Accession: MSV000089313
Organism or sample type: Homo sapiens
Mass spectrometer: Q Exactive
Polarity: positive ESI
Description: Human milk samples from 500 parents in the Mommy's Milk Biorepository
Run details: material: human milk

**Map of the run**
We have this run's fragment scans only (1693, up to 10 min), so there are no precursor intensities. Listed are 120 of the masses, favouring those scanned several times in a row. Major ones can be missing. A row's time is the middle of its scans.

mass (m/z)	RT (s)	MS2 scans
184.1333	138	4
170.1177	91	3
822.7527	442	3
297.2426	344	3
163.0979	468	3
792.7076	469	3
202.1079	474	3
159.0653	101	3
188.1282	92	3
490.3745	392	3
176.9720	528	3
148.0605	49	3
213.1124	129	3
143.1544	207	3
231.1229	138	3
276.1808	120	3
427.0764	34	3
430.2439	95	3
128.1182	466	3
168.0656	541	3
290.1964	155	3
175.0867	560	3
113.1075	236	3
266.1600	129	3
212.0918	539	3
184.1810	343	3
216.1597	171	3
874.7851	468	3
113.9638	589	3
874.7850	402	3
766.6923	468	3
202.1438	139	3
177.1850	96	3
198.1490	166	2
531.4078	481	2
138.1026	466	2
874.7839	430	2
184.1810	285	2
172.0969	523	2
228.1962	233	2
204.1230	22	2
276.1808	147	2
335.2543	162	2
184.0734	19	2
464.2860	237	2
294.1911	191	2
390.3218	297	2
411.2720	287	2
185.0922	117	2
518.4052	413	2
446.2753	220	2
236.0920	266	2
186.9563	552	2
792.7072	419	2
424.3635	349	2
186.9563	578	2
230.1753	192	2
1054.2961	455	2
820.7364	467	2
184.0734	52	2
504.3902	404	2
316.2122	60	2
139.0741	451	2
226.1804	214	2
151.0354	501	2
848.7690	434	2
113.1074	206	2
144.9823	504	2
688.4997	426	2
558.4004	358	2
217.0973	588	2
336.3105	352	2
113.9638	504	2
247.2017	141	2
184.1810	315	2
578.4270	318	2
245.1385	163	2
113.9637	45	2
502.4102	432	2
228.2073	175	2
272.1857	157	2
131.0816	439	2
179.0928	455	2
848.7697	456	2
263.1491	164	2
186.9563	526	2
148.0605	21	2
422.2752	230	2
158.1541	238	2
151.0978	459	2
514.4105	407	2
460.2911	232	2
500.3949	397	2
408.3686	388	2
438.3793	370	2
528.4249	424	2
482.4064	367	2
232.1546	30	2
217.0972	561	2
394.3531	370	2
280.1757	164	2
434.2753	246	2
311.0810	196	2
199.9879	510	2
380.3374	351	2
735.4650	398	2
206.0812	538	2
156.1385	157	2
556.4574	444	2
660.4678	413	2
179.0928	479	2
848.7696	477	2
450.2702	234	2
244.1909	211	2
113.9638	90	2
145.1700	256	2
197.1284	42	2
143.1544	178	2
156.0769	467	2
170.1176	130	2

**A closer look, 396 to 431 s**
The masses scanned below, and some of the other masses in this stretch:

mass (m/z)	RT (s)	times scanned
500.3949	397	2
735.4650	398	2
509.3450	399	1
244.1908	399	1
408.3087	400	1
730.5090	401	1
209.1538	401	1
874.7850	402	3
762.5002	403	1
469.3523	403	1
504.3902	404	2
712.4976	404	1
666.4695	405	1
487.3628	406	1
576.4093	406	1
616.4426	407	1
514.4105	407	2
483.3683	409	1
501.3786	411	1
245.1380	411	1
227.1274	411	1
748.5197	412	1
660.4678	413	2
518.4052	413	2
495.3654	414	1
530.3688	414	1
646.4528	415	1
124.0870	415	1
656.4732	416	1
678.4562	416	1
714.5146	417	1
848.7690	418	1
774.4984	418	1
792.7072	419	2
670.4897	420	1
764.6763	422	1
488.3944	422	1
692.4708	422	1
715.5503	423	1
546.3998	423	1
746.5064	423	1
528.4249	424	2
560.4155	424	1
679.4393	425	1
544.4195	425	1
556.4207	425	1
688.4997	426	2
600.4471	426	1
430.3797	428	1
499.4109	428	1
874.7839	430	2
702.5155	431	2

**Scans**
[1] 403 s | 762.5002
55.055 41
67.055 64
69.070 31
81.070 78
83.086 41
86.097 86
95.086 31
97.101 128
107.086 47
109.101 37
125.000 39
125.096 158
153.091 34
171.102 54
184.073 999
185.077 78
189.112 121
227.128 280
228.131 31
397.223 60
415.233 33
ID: Fragments with one fitting formula: 171.102 C9H15O3+, 125.096 C8H13O+, 97.101 C7H13+, 86.097 C5H12N+, 81.070 C6H9+, 67.055 C5H7+. No confident formula. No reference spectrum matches.

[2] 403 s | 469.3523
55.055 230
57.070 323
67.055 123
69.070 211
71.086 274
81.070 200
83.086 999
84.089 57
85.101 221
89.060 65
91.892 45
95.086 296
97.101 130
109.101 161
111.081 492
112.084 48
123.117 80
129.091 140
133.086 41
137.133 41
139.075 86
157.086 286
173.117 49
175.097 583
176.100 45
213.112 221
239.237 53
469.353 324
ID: Tentative composition C27H49O6+. (p = 0.88).
Assigned peaks: 469.353 precursor | 239.237 C16H31O+ | 213.112 C11H17O4+ | 175.097 C8H15O4+ | 173.117 C9H17O3+ | 157.086 C8H13O3+ | 139.075 C8H11O2+ | 137.133 C10H17+ | 129.091 C7H13O2+ | 123.117 C9H15+ | 111.081 C7H11O+ | 109.101 C8H13+ | 97.101 C7H13+ | 95.086 C7H11+ | 85.101 C6H13+ | 83.086 C6H11+ | 81.070 C6H9+ | 71.086 C5H11+ | 69.070 C5H9+ | 67.055 C5H7+ | 57.070 C4H9+ | 55.055 C4H7+

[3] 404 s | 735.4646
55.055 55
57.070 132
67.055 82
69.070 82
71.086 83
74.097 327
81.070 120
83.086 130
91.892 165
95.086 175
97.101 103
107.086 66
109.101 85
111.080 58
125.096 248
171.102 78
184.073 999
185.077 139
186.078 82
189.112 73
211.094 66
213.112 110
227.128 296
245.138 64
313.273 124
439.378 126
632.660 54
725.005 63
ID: Fragments with one fitting formula: 171.102 C9H15O3+, 125.096 C8H13O+, 111.080 C7H11O+, 109.101 C8H13+, 107.086 C8H11+, 97.101 C7H13+, 95.086 C7H11+, 83.086 C6H11+, 81.070 C6H9+, 74.097 C4H12N+, 71.086 C5H11+, 69.070 C5H9+, 67.055 C5H7+, 57.070 C4H9+, 55.055 C4H7+. No confident formula. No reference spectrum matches.

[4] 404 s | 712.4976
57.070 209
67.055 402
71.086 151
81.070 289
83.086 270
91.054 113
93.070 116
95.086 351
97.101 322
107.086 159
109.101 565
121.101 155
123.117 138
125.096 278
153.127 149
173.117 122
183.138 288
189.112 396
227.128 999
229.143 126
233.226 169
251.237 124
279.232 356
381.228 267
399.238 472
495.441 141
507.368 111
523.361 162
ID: Tentative composition C39H70NO10+.
Assigned peaks: 507.368 C30H51O6+ | 495.441 C31H59O4+ | 399.238 C21H35O7+ | 381.228 C21H33O6+ | 279.232 C18H31O2+ | 251.237 C17H31O+ | 233.226 C17H29+ | 229.143 C12H21O4+ | 227.128 C12H19O4+ | 189.112 C9H17O4+ | 183.138 C11H19O2+ | 173.117 C9H17O3+ | 153.127 C10H17O+ | 125.096 C8H13O+ | 123.117 C9H15+ | 121.101 C9H13+ | 109.101 C8H13+ | 107.086 C8H11+ | 97.101 C7H13+ | 95.086 C7H11+ | 93.070 C7H9+ | 91.054 C7H7+ | 83.086 C6H11+ | 81.070 C6H9+ | 71.086 C5H11+ | 67.055 C5H7+ | 57.070 C4H9+

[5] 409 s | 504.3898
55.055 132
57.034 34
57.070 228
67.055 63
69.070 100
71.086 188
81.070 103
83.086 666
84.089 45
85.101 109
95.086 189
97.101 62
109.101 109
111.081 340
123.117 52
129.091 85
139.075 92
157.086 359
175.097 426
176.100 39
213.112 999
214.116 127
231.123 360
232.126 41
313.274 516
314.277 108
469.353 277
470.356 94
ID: C27H54NO7+; most likely C27H50O7 as [M+NH4]+. No structure assigned. (p = 1.00).
Assigned peaks: 469.353 C27H49O6+ (loss of H2O + NH3) | 313.274 C19H37O3+ (loss of C8H17NO4) | 231.123 C11H19O5+ | 213.112 C11H17O4+ | 175.097 C8H15O4+ | 157.086 C8H13O3+ | 139.075 C8H11O2+ | 129.091 C7H13O2+ | 123.117 C9H15+ | 111.081 C7H11O+ | 109.101 C8H13+ | 97.101 C7H13+ | 95.086 C7H11+ | 85.101 C6H13+ | 83.086 C6H11+ | 81.070 C6H9+ | 71.086 C5H11+ | 69.070 C5H9+ | 67.055 C5H7+ | 57.070 C4H9+ | 55.055 C4H7+

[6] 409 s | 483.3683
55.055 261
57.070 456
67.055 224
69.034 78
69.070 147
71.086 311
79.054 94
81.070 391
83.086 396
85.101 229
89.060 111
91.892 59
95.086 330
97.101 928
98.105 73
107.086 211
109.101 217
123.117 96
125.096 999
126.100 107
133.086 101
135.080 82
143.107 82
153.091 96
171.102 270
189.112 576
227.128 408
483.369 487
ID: Composition C28H51O6+; not identified further. Another ion of the same compound would help confirm this. (p = 0.93).
Assigned peaks: 483.369 precursor | 227.128 C12H19O4+ | 189.112 C9H17O4+ | 171.102 C9H15O3+ | 153.091 C9H13O2+ | 143.107 C8H15O2+ | 135.080 C9H11O+ | 125.096 C8H13O+ | 123.117 C9H15+ | 109.101 C8H13+ | 107.086 C8H11+ | 97.101 C7H13+ | 95.086 C7H11+ | 85.101 C6H13+ | 83.086 C6H11+ | 81.070 C6H9+ | 79.054 C6H7+ | 71.086 C5H11+ | 69.070 C5H9+ | 69.034 C4H5O+ | 67.055 C5H7+ | 57.070 C4H9+ | 55.055 C4H7+

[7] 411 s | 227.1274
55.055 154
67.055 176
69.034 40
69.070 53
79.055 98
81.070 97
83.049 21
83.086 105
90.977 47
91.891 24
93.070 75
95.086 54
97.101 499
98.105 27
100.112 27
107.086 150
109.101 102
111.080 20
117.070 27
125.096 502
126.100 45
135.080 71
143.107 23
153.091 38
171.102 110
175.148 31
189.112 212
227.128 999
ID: Composition C12H19O4+; not identified further. (p = 0.99).
Assigned peaks: 227.128 precursor | 189.112 C9H17O4+ (loss of C3H2) | 171.102 C9H15O3+ (loss of C3H4O) | 153.091 C9H13O2+ (loss of C3H6O2) | 143.107 C8H15O2+ (loss of C4H4O2) | 135.080 C9H11O+ (loss of C3H8O3) | 125.096 C8H13O+ (loss of C4H6O3) | 117.070 C9H9+ | 111.080 C7H11O+ (loss of C5H8O3) | 109.101 C8H13+ (loss of C4H6O4) | 107.086 C8H11+ (loss of C4H8O4) | 97.101 C7H13+ (loss of C5H6O4) | 95.086 C7H11+ (loss of C5H8O4) | 93.070 C7H9+ (loss of C5H10O4) | 83.086 C6H11+ (loss of C6H8O4) | 83.049 C5H7O+ (loss of C7H12O3) | 81.070 C6H9+ (loss of C6H10O4) | 79.055 C6H7+ (loss of C6H12O4) | 69.070 C5H9+ (loss of C7H10O4) | 69.034 C4H5O+ (loss of C8H14O3) | 67.055 C5H7+ (loss of C7H12O4) | 55.055 C4H7+ (loss of C8H12O4)

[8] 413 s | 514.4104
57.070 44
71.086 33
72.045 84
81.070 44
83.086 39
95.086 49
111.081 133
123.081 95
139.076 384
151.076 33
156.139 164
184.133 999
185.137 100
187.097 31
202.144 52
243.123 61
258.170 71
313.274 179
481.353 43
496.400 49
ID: C29H56NO6+; most likely C29H55NO6 as [M+H]+. No structure assigned. (p = 0.99).
Assigned peaks: 496.400 C29H54NO5+ (loss of H2O) | 313.274 C19H37O3+ | 258.170 C13H24NO4+ | 243.123 C12H19O5+ | 202.144 C10H20NO3+ | 184.133 C10H18NO2+ | 156.139 C9H18NO+ | 139.076 C8H11O2+ | 123.081 C8H11O+ | 111.081 C7H11O+ | 95.086 C7H11+ | 81.070 C6H9+ | 72.045 C3H6NO+ | 57.070 C4H9+

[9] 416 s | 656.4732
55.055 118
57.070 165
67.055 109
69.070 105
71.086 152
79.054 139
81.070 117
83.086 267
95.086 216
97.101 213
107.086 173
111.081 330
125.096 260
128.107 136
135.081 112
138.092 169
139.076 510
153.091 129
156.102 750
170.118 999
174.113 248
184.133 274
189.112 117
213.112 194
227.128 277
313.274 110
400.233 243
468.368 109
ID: C36H66NO9+; most likely C36H65NO9 as [M+H]+. No structure assigned. (p = 0.94).
Assigned peaks: 468.368 C27H50NO5+ (loss of C9H16O4) | 400.233 C20H34NO7+ | 313.274 C19H37O3+ | 227.128 C12H19O4+ | 213.112 C11H17O4+ | 189.112 C9H17O4+ | 184.133 C10H18NO2+ | 174.113 C8H16NO3+ | 170.118 C9H16NO2+ | 156.102 C8H14NO2+ | 153.091 C9H13O2+ | 139.076 C8H11O2+ | 138.092 C8H12NO+ | 135.081 C9H11O+ | 128.107 C7H14NO+ | 125.096 C8H13O+ | 111.081 C7H11O+ | 107.086 C8H11+ | 97.101 C7H13+ | 95.086 C7H11+ | 83.086 C6H11+ | 81.070 C6H9+ | 79.054 C6H7+ | 71.086 C5H11+ | 69.070 C5H9+ | 67.055 C5H7+ | 57.070 C4H9+ | 55.055 C4H7+

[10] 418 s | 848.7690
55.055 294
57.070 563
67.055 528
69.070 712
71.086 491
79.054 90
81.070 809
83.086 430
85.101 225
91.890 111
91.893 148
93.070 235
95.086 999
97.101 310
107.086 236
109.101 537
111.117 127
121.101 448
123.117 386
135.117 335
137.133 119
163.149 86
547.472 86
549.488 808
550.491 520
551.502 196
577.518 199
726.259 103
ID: C53H102NO6+; most likely C53H98O6 as [M+NH4]+. No structure assigned. (p = 0.93).
Assigned peaks: 577.518 C37H69O4+ | 549.488 C35H65O4+ | 547.472 C35H63O4+ | 163.149 C12H19+ | 137.133 C10H17+ | 135.117 C10H15+ | 123.117 C9H15+ | 121.101 C9H13+ | 111.117 C8H15+ | 109.101 C8H13+ | 107.086 C8H11+ | 97.101 C7H13+ | 95.086 C7H11+ | 93.070 C7H9+ | 85.101 C6H13+ | 83.086 C6H11+ | 81.070 C6H9+ | 79.054 C6H7+ | 71.086 C5H11+ | 69.070 C5H9+ | 67.055 C5H7+ | 57.070 C4H9+ | 55.055 C4H7+

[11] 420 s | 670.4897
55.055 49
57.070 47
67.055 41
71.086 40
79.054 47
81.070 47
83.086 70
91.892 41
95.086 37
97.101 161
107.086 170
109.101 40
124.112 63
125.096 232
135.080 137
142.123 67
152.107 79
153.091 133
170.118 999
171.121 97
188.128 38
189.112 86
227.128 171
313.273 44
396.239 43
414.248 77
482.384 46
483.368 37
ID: C37H68NO9+; most likely C37H67NO9 as [M+H]+. No structure assigned. (p = 0.97). Likely class: Glycerolipids.
Assigned peaks: 482.384 C28H52NO5+ (loss of C9H16O4) | 414.248 C21H36NO7+ | 396.239 C21H34NO6+ | 313.273 C19H37O3+ | 227.128 C12H19O4+ | 189.112 C9H17O4+ | 170.118 C9H16NO2+ | 153.091 C9H13O2+ | 152.107 C9H14NO+ | 142.123 C8H16NO+ | 135.080 C9H11O+ | 125.096 C8H13O+ | 124.112 C8H14N+ | 109.101 C8H13+ | 107.086 C8H11+ | 97.101 C7H13+ | 83.086 C6H11+ | 81.070 C6H9+ | 79.054 C6H7+ | 71.086 C5H11+ | 67.055 C5H7+ | 57.070 C4H9+ | 55.055 C4H7+

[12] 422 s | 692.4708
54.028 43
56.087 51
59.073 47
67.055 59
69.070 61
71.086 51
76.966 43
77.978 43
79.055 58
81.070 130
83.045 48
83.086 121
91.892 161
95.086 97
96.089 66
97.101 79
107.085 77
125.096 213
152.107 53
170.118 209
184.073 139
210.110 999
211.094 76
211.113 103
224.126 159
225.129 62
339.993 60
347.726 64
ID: Elutes with scan 11, and together they fit one molecule, C37H67NO9, as [M+H]+ there and [M+Na]+ here. So this ion is probably C37H67NNaO9+.
Assigned peaks: 224.126 C10H19NNaO3+ | 211.094 C9H16NaO4+ | 210.110 C9H17NNaO3+ | 170.118 C9H16NO2+ | 152.107 C9H14NO+ | 125.096 C8H13O+ | 107.085 C8H11+ | 97.101 C7H13+ | 95.086 C7H11+ | 83.086 C6H11+ | 81.070 C6H9+ | 79.055 C6H7+ | 71.086 C5H11+ | 69.070 C5H9+ | 67.055 C5H7+
Chance of each structure for C37H67NO9 [M+Na]+: CCCCCCCCCCCCCCCC(=O)OCC(COC(=O)CCCCCCCC(N)=O)OC(=O)CCCCCCCC(=O)O (in silico) (0.12) | something else (0.88)

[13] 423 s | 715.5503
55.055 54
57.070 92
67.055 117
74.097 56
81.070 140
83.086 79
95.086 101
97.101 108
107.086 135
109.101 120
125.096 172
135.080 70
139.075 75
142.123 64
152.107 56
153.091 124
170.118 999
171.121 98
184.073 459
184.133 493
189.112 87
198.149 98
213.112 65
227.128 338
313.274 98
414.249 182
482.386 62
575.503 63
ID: Fragments with one fitting formula: 170.118 C9H16NO2+, 152.107 C9H14NO+, 142.123 C8H16NO+, 139.075 C8H11O2+, 135.080 C9H11O+, 125.096 C8H13O+, 109.101 C8H13+, 107.086 C8H11+, 97.101 C7H13+, 95.086 C7H11+, 83.086 C6H11+, 81.070 C6H9+, 74.097 C4H12N+, 67.055 C5H7+, 57.070 C4H9+. No confident formula. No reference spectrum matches.

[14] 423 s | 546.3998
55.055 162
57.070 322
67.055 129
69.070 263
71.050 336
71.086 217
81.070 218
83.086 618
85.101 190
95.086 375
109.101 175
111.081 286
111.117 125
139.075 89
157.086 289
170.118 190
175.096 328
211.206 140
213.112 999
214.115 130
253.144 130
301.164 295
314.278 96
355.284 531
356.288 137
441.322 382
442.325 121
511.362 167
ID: Neutral losses: H2O + NH3 to 511.362. Tentative formulas, best first: C29H56NO8+ 0.57. Assuming C29H56NO8+: fragment formulas: 441.322 C25H45O6+, 355.284 C21H39O4+, 301.164 C15H25O6+, 253.144 C14H21O4+, 213.112 C11H17O4+, 211.206 C14H27O+, 175.096 C8H15O4+, 170.118 C9H16NO2+, 157.086 C8H13O3+, 139.075 C8H11O2+, 111.117 C8H15+, 111.081 C7H11O+, 109.101 C8H13+, 95.086 C7H11+, 85.101 C6H13+, 83.086 C6H11+, 81.070 C6H9+, 71.086 C5H11+, 71.050 C4H7O+, 69.070 C5H9+, 67.055 C5H7+, 57.070 C4H9+, 55.055 C4H7+. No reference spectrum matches.

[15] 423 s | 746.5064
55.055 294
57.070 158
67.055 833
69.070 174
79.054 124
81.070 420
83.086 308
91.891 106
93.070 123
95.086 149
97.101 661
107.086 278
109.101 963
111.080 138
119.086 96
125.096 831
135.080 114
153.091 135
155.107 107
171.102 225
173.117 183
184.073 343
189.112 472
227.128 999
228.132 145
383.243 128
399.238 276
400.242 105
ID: Fragments with one fitting formula: 173.117 C9H17O3+, 171.102 C9H15O3+, 155.107 C9H15O2+, 153.091 C9H13O2+, 135.080 C9H11O+, 125.096 C8H13O+, 119.086 C9H11+, 111.080 C7H11O+, 109.101 C8H13+, 107.086 C8H11+, 97.101 C7H13+, 95.086 C7H11+, 93.070 C7H9+, 83.086 C6H11+, 81.070 C6H9+, 79.054 C6H7+, 69.070 C5H9+, 67.055 C5H7+. Tentative formulas, best first: C39H72NO12+ 0.43. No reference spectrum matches.

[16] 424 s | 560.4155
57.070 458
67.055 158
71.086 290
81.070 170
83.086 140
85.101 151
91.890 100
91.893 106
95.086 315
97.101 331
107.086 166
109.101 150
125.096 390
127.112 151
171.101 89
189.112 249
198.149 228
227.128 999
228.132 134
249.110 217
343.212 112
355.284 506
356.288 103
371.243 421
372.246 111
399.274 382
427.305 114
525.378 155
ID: Composition C30H58NO8+; not identified further. (p = 0.99).
Assigned peaks: 525.378 C30H53O7+ (loss of H2O + NH3) | 427.305 C24H43O6+ (loss of C6H15NO2) | 399.274 C22H39O6+ (loss of C8H19NO2) | 371.243 C20H35O6+ (loss of C10H23NO2) | 355.284 C21H39O4+ | 343.212 C18H31O6+ | 227.128 C12H19O4+ | 198.149 C11H20NO2+ | 189.112 C9H17O4+ | 171.101 C9H15O3+ | 127.112 C8H15O+ | 125.096 C8H13O+ | 109.101 C8H13+ | 107.086 C8H11+ | 97.101 C7H13+ | 95.086 C7H11+ | 85.101 C6H13+ | 83.086 C6H11+ | 81.070 C6H9+ | 71.086 C5H11+ | 67.055 C5H7+ | 57.070 C4H9+

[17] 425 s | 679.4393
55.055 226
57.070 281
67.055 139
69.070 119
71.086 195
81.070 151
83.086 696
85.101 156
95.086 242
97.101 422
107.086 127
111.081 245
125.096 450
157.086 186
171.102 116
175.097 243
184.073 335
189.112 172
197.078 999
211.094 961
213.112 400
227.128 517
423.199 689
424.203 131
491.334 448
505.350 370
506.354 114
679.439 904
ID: Fragments with one fitting formula: 171.102 C9H15O3+, 157.086 C8H13O3+, 125.096 C8H13O+, 111.081 C7H11O+, 107.086 C8H11+, 97.101 C7H13+, 95.086 C7H11+, 85.101 C6H13+, 83.086 C6H11+, 81.070 C6H9+, 71.086 C5H11+, 69.070 C5H9+, 67.055 C5H7+, 57.070 C4H9+, 55.055 C4H7+. Tentative formulas, best first: C36H64NaO10+ 0.33. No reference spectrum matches.

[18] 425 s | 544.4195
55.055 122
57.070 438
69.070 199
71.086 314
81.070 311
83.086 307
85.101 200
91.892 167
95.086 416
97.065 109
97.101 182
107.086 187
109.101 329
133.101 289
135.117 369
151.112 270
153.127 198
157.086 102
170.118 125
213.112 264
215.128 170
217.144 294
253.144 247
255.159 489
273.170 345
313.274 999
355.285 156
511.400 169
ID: Tentative composition C30H58NO7+. A better scan would help confirm this. (p = 0.73).
Assigned peaks: 355.285 C21H39O4+ (loss of C9H19NO3) | 313.274 C19H37O3+ | 273.170 C14H25O5+ | 255.159 C14H23O4+ | 253.144 C14H21O4+ | 217.144 C11H21O4+ | 215.128 C11H19O4+ | 213.112 C11H17O4+ | 170.118 C9H16NO2+ | 157.086 C8H13O3+ | 153.127 C10H17O+ | 151.112 C10H15O+ | 135.117 C10H15+ | 133.101 C10H13+ | 109.101 C8H13+ | 107.086 C8H11+ | 97.101 C7H13+ | 97.065 C6H9O+ | 95.086 C7H11+ | 85.101 C6H13+ | 83.086 C6H11+ | 81.070 C6H9+ | 71.086 C5H11+ | 69.070 C5H9+ | 57.070 C4H9+ | 55.055 C4H7+

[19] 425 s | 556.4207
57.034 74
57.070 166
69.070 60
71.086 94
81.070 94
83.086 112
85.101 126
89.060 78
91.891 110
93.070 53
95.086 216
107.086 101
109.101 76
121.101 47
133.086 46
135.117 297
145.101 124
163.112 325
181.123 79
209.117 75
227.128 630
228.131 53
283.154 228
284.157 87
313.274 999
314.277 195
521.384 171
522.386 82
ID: C31H58NO7+; most likely C31H54O7 as [M+NH4]+. No structure assigned. (p = 0.97).
Assigned peaks: 521.384 C31H53O6+ (loss of H2O + NH3) | 313.274 C19H37O3+ | 283.154 C15H23O5+ | 227.128 C12H19O4+ | 209.117 C12H17O3+ | 181.123 C11H17O2+ | 163.112 C11H15O+ | 145.101 C11H13+ | 135.117 C10H15+ | 121.101 C9H13+ | 109.101 C8H13+ | 107.086 C8H11+ | 95.086 C7H11+ | 93.070 C7H9+ | 85.101 C6H13+ | 83.086 C6H11+ | 81.070 C6H9+ | 71.086 C5H11+ | 69.070 C5H9+ | 57.070 C4H9+ | 57.034 C3H5O+

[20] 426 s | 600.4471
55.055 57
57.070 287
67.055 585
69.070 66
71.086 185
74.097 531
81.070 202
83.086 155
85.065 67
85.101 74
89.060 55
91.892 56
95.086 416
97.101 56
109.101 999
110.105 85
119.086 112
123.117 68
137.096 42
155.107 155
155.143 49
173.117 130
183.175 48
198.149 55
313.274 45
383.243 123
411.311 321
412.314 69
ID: Composition C33H62NO8+; not identified further. (p = 0.99).
Assigned peaks: 411.311 C24H43O5+ (loss of C9H19NO3) | 383.243 C21H35O6+ | 313.274 C19H37O3+ | 198.149 C11H20NO2+ | 183.175 C12H23O+ | 173.117 C9H17O3+ | 155.143 C10H19O+ | 155.107 C9H15O2+ | 137.096 C9H13O+ | 123.117 C9H15+ | 119.086 C9H11+ | 109.101 C8H13+ | 97.101 C7H13+ | 95.086 C7H11+ | 85.101 C6H13+ | 85.065 C5H9O+ | 83.086 C6H11+ | 81.070 C6H9+ | 71.086 C5H11+ | 69.070 C5H9+ | 67.055 C5H7+ | 57.070 C4H9+ | 55.055 C4H7+

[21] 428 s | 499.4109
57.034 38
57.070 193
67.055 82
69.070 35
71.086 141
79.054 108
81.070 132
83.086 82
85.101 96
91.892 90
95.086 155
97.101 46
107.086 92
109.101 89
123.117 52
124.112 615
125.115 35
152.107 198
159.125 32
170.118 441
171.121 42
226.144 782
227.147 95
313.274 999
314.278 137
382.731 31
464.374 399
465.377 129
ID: Tentative composition C28H55N2O5+. (p = 0.51).
Assigned peaks: 464.374 C28H50NO4+ (loss of H2O + NH3) | 313.274 C19H37O3+ (loss of C9H18N2O2) | 226.144 C12H20NO3+ | 170.118 C9H16NO2+ | 152.107 C9H14NO+ | 124.112 C8H14N+ | 123.117 C9H15+ | 109.101 C8H13+ | 107.086 C8H11+ | 97.101 C7H13+ | 95.086 C7H11+ | 85.101 C6H13+ | 83.086 C6H11+ | 81.070 C6H9+ | 79.054 C6H7+ | 71.086 C5H11+ | 67.055 C5H7+ | 57.070 C4H9+

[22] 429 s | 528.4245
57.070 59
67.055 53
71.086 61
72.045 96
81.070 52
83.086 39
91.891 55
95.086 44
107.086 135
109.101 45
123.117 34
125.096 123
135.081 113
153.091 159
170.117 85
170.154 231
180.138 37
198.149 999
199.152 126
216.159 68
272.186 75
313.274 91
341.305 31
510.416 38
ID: C30H58NO6+; most likely C30H57NO6 as [M+H]+. No structure assigned. (p = 0.98).
Assigned peaks: 313.274 C19H37O3+ | 272.186 C14H26NO4+ | 216.159 C11H22NO3+ | 198.149 C11H20NO2+ | 170.154 C10H20NO+ | 170.117 C9H16NO2+ | 153.091 C9H13O2+ | 135.081 C9H11O+ | 125.096 C8H13O+ | 109.101 C8H13+ | 107.086 C8H11+ | 95.086 C7H11+ | 81.070 C6H9+ | 72.045 C3H6NO+ | 71.086 C5H11+ | 67.055 C5H7+ | 57.070 C4H9+

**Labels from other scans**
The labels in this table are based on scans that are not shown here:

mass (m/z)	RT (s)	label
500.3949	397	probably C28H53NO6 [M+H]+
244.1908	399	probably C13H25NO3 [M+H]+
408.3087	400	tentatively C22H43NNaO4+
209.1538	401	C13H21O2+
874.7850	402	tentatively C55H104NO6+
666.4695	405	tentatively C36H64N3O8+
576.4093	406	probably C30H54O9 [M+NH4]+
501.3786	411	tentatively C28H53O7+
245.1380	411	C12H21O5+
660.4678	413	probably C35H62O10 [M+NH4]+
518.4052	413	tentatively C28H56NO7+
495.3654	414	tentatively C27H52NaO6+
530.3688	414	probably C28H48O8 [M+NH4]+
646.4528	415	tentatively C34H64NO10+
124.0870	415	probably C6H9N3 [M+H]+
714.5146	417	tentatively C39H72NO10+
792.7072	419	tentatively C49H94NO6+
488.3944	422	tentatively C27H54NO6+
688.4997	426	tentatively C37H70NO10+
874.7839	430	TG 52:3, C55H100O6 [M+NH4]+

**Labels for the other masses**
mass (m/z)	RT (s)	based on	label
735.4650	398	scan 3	unknown
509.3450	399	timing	probably [M+Na]+ of the molecule that gives 504.3902 (C27H50O7)
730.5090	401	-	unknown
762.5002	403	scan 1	unknown
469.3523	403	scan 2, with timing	probably [M+H-H2O]+ of the molecule that gives 504.3902 (C27H50O7)
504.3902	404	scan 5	probably C27H50O7 [M+NH4]+
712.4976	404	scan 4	tentatively C39H70NO10+
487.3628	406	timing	probably [M+H]+ of the molecule that gives 504.3902 (C27H50O7)
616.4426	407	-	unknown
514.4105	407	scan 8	probably C29H55NO6 [M+H]+
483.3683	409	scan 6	probably C28H51O6+
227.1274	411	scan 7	C12H19O4+
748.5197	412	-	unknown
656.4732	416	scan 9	probably C36H65NO9 [M+H]+
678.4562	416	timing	probably [M+Na]+ of the molecule that gives 656.4732 (C36H65NO9)
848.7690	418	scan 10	probably C53H98O6 [M+NH4]+
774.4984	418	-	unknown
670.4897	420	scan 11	probably C37H67NO9 [M+H]+
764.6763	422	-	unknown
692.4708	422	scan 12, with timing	probably [M+Na]+ of the molecule that gives 670.4897 (C37H67NO9)
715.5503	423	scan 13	unknown
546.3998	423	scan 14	unknown
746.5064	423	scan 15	unknown
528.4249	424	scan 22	probably C30H57NO6 [M+H]+
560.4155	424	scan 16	C30H58NO8+
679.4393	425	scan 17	unknown
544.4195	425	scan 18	tentatively C30H58NO7+
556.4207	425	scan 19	probably C31H54O7 [M+NH4]+
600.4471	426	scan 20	C33H62NO8+
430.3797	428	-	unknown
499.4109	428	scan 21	tentatively C28H55N2O5+
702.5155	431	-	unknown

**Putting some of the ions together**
- At 404 s, 4 masses probably come from one molecule, C27H50O7: 504.3902 [M+NH4]+, 487.3628 [M+H]+, 509.3450 [M+Na]+ and 469.3523 [M+H-H2O]+.
- At 416 s, 2 masses probably come from one molecule, C36H65NO9: 656.4732 [M+H]+ and 678.4562 [M+Na]+.
- At 420 s, 2 masses probably come from one molecule, C37H67NO9: 670.4897 [M+H]+ and 692.4708 [M+Na]+.